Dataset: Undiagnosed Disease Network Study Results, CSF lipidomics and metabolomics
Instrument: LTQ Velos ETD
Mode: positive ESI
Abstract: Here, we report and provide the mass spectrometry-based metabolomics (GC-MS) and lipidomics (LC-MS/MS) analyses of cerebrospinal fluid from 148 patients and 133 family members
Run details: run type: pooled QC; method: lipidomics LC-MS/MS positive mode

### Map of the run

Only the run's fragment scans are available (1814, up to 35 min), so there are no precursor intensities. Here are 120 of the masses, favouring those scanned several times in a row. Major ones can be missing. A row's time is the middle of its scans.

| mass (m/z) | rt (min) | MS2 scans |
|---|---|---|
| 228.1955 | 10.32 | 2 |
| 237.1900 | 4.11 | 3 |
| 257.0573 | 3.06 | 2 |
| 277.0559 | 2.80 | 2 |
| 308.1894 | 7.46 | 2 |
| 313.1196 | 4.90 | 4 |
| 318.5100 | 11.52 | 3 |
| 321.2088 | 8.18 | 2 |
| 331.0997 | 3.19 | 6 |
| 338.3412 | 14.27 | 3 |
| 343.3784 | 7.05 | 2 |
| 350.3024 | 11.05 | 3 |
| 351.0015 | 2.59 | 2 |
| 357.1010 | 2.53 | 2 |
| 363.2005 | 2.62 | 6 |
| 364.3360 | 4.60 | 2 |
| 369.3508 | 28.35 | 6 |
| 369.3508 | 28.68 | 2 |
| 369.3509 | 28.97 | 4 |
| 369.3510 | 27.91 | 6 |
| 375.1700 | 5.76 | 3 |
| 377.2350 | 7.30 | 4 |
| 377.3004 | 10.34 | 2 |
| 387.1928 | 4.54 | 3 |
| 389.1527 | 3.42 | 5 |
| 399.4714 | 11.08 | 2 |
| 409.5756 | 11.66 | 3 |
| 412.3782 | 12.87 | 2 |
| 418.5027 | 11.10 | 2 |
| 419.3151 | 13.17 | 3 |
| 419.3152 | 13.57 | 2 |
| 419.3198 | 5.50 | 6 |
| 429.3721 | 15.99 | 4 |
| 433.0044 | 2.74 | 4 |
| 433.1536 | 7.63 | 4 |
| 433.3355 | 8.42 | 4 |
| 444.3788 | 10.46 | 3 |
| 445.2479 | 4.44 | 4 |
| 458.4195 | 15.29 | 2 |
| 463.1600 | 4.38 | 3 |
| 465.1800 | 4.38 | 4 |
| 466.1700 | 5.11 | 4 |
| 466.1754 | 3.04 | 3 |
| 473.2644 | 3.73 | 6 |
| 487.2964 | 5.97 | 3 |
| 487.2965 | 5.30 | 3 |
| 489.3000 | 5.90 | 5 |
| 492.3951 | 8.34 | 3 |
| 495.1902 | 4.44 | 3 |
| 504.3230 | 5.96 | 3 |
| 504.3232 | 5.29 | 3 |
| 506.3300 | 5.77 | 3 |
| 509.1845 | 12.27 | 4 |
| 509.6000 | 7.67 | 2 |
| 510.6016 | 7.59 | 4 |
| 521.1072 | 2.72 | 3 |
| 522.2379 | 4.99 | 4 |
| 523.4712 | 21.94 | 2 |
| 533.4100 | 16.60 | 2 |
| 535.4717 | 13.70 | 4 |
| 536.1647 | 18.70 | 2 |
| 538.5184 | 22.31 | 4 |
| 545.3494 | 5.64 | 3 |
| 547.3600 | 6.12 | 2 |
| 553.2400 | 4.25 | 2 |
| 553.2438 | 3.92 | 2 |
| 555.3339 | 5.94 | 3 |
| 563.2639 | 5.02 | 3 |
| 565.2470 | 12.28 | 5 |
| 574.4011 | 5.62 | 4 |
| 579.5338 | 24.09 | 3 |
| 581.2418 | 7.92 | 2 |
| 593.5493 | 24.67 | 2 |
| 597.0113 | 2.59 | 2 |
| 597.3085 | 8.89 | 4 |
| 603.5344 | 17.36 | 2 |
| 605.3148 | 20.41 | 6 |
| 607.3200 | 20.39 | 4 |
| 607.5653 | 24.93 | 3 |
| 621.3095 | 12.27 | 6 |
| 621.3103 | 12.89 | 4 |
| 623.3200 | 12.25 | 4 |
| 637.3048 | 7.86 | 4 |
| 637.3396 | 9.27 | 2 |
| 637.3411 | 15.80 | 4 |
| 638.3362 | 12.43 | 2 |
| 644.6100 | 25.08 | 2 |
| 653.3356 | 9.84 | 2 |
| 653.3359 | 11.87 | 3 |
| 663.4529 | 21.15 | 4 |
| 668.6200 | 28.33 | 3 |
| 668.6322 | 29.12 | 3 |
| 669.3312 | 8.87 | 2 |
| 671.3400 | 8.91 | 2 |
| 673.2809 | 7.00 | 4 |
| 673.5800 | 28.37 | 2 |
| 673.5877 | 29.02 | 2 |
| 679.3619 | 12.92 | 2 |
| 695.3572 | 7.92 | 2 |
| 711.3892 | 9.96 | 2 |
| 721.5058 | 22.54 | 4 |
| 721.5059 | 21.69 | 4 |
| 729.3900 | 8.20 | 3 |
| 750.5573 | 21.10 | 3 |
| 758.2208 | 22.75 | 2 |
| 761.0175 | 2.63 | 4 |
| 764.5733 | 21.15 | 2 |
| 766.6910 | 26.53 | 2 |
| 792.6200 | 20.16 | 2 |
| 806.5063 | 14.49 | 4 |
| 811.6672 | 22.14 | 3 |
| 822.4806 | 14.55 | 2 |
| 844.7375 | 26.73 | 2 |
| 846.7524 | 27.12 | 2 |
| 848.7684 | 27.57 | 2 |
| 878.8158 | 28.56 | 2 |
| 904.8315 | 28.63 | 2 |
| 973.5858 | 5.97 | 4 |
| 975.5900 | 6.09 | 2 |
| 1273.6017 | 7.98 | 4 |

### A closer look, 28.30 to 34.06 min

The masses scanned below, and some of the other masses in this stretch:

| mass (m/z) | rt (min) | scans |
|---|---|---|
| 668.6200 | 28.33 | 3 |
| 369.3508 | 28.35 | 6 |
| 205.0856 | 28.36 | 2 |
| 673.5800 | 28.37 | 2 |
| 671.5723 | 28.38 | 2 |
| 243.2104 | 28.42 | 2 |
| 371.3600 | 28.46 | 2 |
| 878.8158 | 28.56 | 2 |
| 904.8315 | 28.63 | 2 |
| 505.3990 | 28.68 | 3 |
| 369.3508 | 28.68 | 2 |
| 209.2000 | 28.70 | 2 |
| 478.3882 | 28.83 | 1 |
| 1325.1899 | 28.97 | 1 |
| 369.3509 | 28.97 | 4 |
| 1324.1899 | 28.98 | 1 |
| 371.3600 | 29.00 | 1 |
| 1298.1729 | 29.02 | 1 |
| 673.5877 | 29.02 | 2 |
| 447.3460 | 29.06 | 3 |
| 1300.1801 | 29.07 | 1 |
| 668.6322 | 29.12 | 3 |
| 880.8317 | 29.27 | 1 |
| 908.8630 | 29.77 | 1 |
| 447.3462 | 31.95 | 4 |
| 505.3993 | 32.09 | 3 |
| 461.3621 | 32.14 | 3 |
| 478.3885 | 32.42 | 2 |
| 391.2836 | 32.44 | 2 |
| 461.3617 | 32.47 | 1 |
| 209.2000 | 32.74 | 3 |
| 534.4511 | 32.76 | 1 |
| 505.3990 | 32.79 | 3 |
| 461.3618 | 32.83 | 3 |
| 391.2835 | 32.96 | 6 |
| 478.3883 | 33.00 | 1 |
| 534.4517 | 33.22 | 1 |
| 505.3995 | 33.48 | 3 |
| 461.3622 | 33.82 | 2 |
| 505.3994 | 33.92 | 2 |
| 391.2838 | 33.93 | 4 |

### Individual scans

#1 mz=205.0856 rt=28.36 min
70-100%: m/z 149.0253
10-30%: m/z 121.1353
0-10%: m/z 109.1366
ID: Best ion formula, uncertain: C12H13O3+. Some main peaks are unassigned, so the spectrum may be mixed.

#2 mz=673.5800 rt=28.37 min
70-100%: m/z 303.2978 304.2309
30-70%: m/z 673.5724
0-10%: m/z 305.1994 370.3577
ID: Best ion formula, uncertain: C45H76NaO2+. What was isolated is the M+2 isotope of that ion.

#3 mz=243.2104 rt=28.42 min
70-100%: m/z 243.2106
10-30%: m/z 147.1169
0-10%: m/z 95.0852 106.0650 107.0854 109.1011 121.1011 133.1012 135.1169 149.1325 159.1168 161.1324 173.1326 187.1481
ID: The ion is C18H27+. Confidence 1.00.
Assigned peaks:
- 95.0852 = C7H11+ (C11H16 lost)
- 107.0854 = C8H11+ (C10H16 lost)
- 109.1011 = C8H13+ (C10H14 lost)
- 121.1011 = C9H13+ (C9H14 lost)
- 133.1012 = C10H13+ (C8H14 lost)
- 135.1169 = C10H15+ (C8H12 lost)
- 147.1169 = C11H15+ (C7H12 lost)
- 149.1325 = C11H17+ (C7H10 lost)
- 159.1168 = C12H15+ (C6H12 lost)
- 161.1324 = C12H17+ (C6H10 lost)
- 173.1326 = C13H17+ (C5H10 lost)
- 187.1481 = C14H19+ (C4H8 lost)
- 243.2106 = C18H27+ (precursor)

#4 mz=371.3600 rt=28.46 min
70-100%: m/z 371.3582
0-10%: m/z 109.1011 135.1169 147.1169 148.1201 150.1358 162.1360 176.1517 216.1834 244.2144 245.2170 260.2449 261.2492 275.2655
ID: Small ions: 147.1169 C11H15+, 135.1169 C10H15+, 109.1011 C8H13+.

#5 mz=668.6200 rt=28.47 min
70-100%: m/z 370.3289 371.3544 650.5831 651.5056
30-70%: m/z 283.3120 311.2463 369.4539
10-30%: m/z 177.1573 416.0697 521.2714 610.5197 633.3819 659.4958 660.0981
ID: Best ion formula, uncertain: C41H82NO5+. A better scan would help confirm this.

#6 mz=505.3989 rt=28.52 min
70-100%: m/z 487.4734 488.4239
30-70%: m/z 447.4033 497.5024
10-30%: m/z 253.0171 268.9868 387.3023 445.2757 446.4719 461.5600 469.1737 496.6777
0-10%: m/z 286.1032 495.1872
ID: Best ion formula, uncertain: C30H53N2O4+. A better scan would help confirm this.

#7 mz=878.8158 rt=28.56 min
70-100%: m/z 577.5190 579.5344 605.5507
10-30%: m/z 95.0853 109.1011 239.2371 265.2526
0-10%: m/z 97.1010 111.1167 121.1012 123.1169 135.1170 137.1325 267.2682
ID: [M+NH4]+ of TG 52:1, C55H104O6 (rule-based lipid annotation).
Assigned peaks:
- 95.0853 = C7H11+
- 97.1010 = C7H13+
- 109.1011 = C8H13+
- 111.1167 = C8H15+
- 121.1012 = C9H13+
- 123.1169 = C9H15+
- 135.1170 = C10H15+
- 137.1325 = C10H17+
- 239.2371 = C16H31O+
- 265.2526 = C18H33O+
- 267.2682 = C18H35O+
- 577.5190 = C37H69O4+
- 579.5344 = C37H71O4+
- 605.5507 = C39H73O4+

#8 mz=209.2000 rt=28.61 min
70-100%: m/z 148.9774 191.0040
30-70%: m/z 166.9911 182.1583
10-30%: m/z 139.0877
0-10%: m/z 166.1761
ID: Best ion formula, uncertain: C13H25N2+. A better scan would help confirm this. Some main peaks are unassigned, so the spectrum may be mixed.

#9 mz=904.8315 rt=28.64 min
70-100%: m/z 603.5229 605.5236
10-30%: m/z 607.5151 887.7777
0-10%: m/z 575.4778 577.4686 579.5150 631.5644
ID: The ion is C57H110NO6+. A better scan would help confirm this. Some main peaks are unassigned, so the spectrum may be mixed.

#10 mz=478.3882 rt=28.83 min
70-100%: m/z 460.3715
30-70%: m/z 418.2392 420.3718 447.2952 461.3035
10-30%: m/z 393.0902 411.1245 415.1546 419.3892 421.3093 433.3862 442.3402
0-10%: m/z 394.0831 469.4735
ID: Best ion formula, uncertain: C29H52NO4+. Some main peaks are unassigned, so the spectrum may be mixed.

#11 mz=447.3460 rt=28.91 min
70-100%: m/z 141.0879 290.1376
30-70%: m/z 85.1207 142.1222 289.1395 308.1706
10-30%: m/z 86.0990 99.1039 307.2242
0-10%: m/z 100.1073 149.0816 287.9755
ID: Best ion formula, uncertain: C28H47O4+. A better scan would help confirm this. Some main peaks are unassigned, so the spectrum may be mixed.

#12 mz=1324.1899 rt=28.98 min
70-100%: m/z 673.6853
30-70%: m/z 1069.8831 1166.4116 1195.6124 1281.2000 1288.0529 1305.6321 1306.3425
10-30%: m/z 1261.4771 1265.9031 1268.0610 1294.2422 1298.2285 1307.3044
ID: Best ion formula, uncertain: C90H156NaO4+. This ion alone may not settle the call.

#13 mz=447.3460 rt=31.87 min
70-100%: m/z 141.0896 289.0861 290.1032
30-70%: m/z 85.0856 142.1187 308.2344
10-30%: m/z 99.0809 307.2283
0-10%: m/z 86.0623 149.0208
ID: Best ion formula, uncertain: C28H47O4+. Some main peaks are unassigned, so the spectrum may be mixed.

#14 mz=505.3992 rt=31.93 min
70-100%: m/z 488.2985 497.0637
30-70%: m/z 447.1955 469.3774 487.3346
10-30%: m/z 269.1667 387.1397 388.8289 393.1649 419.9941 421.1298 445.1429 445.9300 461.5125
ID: Best ion formula, uncertain: C30H53N2O4+. A better scan would help confirm this. Some main peaks are unassigned, so the spectrum may be mixed.

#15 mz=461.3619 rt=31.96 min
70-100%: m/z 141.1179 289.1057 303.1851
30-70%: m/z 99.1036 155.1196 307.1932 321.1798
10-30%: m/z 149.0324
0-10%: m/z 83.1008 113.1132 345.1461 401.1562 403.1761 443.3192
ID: Best ion formula, uncertain: C29H49O4+. This ion alone may not settle the call. Some main peaks are unassigned, so the spectrum may be mixed.

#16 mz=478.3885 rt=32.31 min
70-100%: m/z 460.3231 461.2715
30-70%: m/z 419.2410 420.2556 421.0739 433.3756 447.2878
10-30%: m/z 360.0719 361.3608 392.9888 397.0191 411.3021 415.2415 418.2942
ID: Best ion formula, uncertain: C29H52NO4+. Some main peaks are unassigned, so the spectrum may be mixed.

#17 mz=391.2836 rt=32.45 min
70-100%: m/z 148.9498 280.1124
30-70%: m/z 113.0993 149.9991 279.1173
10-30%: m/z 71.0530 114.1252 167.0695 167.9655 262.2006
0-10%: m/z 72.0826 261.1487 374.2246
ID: Best ion formula, uncertain: C24H39O4+. Some main peaks are unassigned, so the spectrum may be mixed.

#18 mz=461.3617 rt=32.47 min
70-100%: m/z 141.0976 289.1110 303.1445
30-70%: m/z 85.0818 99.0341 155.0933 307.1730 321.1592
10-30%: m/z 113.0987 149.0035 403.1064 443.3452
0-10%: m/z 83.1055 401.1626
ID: Best ion formula, uncertain: C29H49O4+. This ion alone may not settle the call. Some main peaks are unassigned, so the spectrum may be mixed.

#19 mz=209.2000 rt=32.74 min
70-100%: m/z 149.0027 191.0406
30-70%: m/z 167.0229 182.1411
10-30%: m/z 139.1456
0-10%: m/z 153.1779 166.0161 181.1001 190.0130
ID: Reads as siloxane background ion. A better scan would help confirm this. Confidence 0.86.

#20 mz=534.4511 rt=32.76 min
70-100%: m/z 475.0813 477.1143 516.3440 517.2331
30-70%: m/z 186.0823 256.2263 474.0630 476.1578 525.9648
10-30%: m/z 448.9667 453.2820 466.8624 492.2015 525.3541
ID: Best ion formula, uncertain: C33H60NO4+. A better scan would help confirm this.

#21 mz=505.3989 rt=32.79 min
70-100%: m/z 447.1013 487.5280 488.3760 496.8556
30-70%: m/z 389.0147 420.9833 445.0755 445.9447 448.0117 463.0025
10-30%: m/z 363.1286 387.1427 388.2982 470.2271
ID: Best ion formula, uncertain: C30H53N2O4+. Some main peaks are unassigned, so the spectrum may be mixed.

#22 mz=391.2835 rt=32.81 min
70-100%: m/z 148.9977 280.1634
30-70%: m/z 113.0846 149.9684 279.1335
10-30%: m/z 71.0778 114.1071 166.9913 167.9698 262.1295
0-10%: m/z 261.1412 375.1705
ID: The ion is C24H39O4+. A better scan would help confirm this. Some main peaks are unassigned, so the spectrum may be mixed.

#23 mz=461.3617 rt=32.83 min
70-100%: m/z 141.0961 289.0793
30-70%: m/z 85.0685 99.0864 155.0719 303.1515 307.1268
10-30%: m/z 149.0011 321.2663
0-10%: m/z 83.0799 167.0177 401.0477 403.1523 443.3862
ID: Best ion formula, uncertain: C29H49O4+. This ion alone may not settle the call. Some main peaks are unassigned, so the spectrum may be mixed.

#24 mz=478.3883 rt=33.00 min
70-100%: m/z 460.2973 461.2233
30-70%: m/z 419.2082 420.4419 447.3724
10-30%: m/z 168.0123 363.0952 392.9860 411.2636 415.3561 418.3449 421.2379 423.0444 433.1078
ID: Best ion formula, uncertain: C29H52NO4+. Some main peaks are unassigned, so the spectrum may be mixed.

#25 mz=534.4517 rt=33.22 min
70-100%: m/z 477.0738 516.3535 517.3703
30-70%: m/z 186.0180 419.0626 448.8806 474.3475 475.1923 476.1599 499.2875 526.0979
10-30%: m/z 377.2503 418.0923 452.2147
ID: Best ion formula, uncertain: C33H60NO4+. A better scan would help confirm this.

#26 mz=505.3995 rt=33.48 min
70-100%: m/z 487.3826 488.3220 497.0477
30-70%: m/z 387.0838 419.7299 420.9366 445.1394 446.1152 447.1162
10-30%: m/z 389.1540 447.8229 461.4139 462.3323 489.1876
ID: Best ion formula, uncertain: C30H53N2O4+. A better scan would help confirm this.

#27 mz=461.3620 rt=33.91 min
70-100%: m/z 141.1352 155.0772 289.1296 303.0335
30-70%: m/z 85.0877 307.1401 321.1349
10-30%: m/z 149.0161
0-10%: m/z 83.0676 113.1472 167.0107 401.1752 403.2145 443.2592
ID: Best ion formula, uncertain: C29H49O4+. This ion alone may not settle the call. Some main peaks are unassigned, so the spectrum may be mixed.

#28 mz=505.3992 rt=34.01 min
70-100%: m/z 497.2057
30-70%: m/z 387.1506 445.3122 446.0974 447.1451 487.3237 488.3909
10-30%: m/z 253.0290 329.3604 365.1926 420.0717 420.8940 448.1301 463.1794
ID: Best ion formula, uncertain: C30H53N2O4+. A better scan would help confirm this. Some main peaks are unassigned, so the spectrum may be mixed.

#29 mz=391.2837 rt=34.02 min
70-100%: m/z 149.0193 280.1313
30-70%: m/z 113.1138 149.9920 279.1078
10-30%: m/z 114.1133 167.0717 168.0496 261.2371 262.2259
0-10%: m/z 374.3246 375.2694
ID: Best ion formula, uncertain: C24H39O4+. Some main peaks are unassigned, so the spectrum may be mixed.

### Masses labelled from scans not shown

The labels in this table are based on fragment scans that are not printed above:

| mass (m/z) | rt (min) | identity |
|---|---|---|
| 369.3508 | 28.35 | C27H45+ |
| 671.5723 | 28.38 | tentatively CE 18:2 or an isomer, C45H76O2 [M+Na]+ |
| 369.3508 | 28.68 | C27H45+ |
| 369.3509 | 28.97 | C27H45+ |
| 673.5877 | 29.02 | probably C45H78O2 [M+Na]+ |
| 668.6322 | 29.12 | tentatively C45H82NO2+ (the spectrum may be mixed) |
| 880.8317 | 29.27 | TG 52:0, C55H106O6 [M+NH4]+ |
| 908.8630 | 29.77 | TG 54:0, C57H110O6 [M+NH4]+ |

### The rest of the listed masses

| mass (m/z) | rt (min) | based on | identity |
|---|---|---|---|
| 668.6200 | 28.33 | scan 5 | tentatively C41H82NO5+ |
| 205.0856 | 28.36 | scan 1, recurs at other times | tentatively C12H13O3+ (the spectrum may be mixed) (perhaps background, or a peak's tail) |
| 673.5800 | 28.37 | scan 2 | perhaps an isotope peak of C45H76NaO2+ |
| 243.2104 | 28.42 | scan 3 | C18H27+ |
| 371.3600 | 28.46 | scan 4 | unknown |
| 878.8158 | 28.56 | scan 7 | TG 52:1, C55H104O6 [M+NH4]+ |
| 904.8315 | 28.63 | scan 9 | probably C57H110NO6+ (the spectrum may be mixed) |
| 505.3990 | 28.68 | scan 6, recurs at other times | tentatively C30H53N2O4+ (perhaps background, or a peak's tail) |
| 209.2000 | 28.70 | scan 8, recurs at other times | tentatively C13H25N2+ (the spectrum may be mixed) (perhaps background, or a peak's tail) |
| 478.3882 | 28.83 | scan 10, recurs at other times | tentatively C29H52NO4+ (the spectrum may be mixed) (perhaps background, or a peak's tail) |
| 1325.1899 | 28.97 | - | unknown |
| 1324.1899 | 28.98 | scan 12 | tentatively C90H156NaO4+ |
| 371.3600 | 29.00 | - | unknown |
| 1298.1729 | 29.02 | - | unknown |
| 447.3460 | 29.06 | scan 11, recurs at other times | tentatively C28H47O4+ (the spectrum may be mixed) (perhaps background, or a peak's tail) |
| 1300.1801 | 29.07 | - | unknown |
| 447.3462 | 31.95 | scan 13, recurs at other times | tentatively C28H47O4+ (the spectrum may be mixed) (perhaps background, or a peak's tail) |
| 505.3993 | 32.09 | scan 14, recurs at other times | tentatively C30H53N2O4+ (the spectrum may be mixed) (perhaps background, or a peak's tail) |
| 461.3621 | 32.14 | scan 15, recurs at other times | tentatively C29H49O4+ (the spectrum may be mixed) (perhaps background, or a peak's tail) |
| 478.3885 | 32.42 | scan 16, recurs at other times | tentatively C29H52NO4+ (the spectrum may be mixed) (perhaps background, or a peak's tail) |
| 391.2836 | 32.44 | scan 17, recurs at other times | tentatively C24H39O4+ (the spectrum may be mixed) (perhaps background, or a peak's tail) |
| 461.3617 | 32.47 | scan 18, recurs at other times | tentatively C29H49O4+ (the spectrum may be mixed) (perhaps background, or a peak's tail) |
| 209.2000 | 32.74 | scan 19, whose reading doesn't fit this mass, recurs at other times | unknown (perhaps background, or a peak's tail) |
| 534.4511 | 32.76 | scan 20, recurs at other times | tentatively C33H60NO4+ (perhaps background, or a peak's tail) |
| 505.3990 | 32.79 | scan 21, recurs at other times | tentatively C30H53N2O4+ (the spectrum may be mixed) (perhaps background, or a peak's tail) |
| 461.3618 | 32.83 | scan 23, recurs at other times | tentatively C29H49O4+ (the spectrum may be mixed) (perhaps background, or a peak's tail) |
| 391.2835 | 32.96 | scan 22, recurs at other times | probably C24H39O4+ (the spectrum may be mixed) (perhaps background, or a peak's tail) |
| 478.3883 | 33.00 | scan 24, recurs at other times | tentatively C29H52NO4+ (the spectrum may be mixed) (perhaps background, or a peak's tail) |
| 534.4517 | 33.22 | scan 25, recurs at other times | tentatively C33H60NO4+ (perhaps background, or a peak's tail) |
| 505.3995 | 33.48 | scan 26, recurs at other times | tentatively C30H53N2O4+ (perhaps background, or a peak's tail) |
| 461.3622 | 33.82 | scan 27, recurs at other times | tentatively C29H49O4+ (the spectrum may be mixed) (perhaps background, or a peak's tail) |
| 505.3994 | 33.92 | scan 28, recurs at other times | tentatively C30H53N2O4+ (the spectrum may be mixed) (perhaps background, or a peak's tail) |
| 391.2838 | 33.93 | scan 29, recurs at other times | tentatively C24H39O4+ (the spectrum may be mixed) (perhaps background, or a peak's tail) |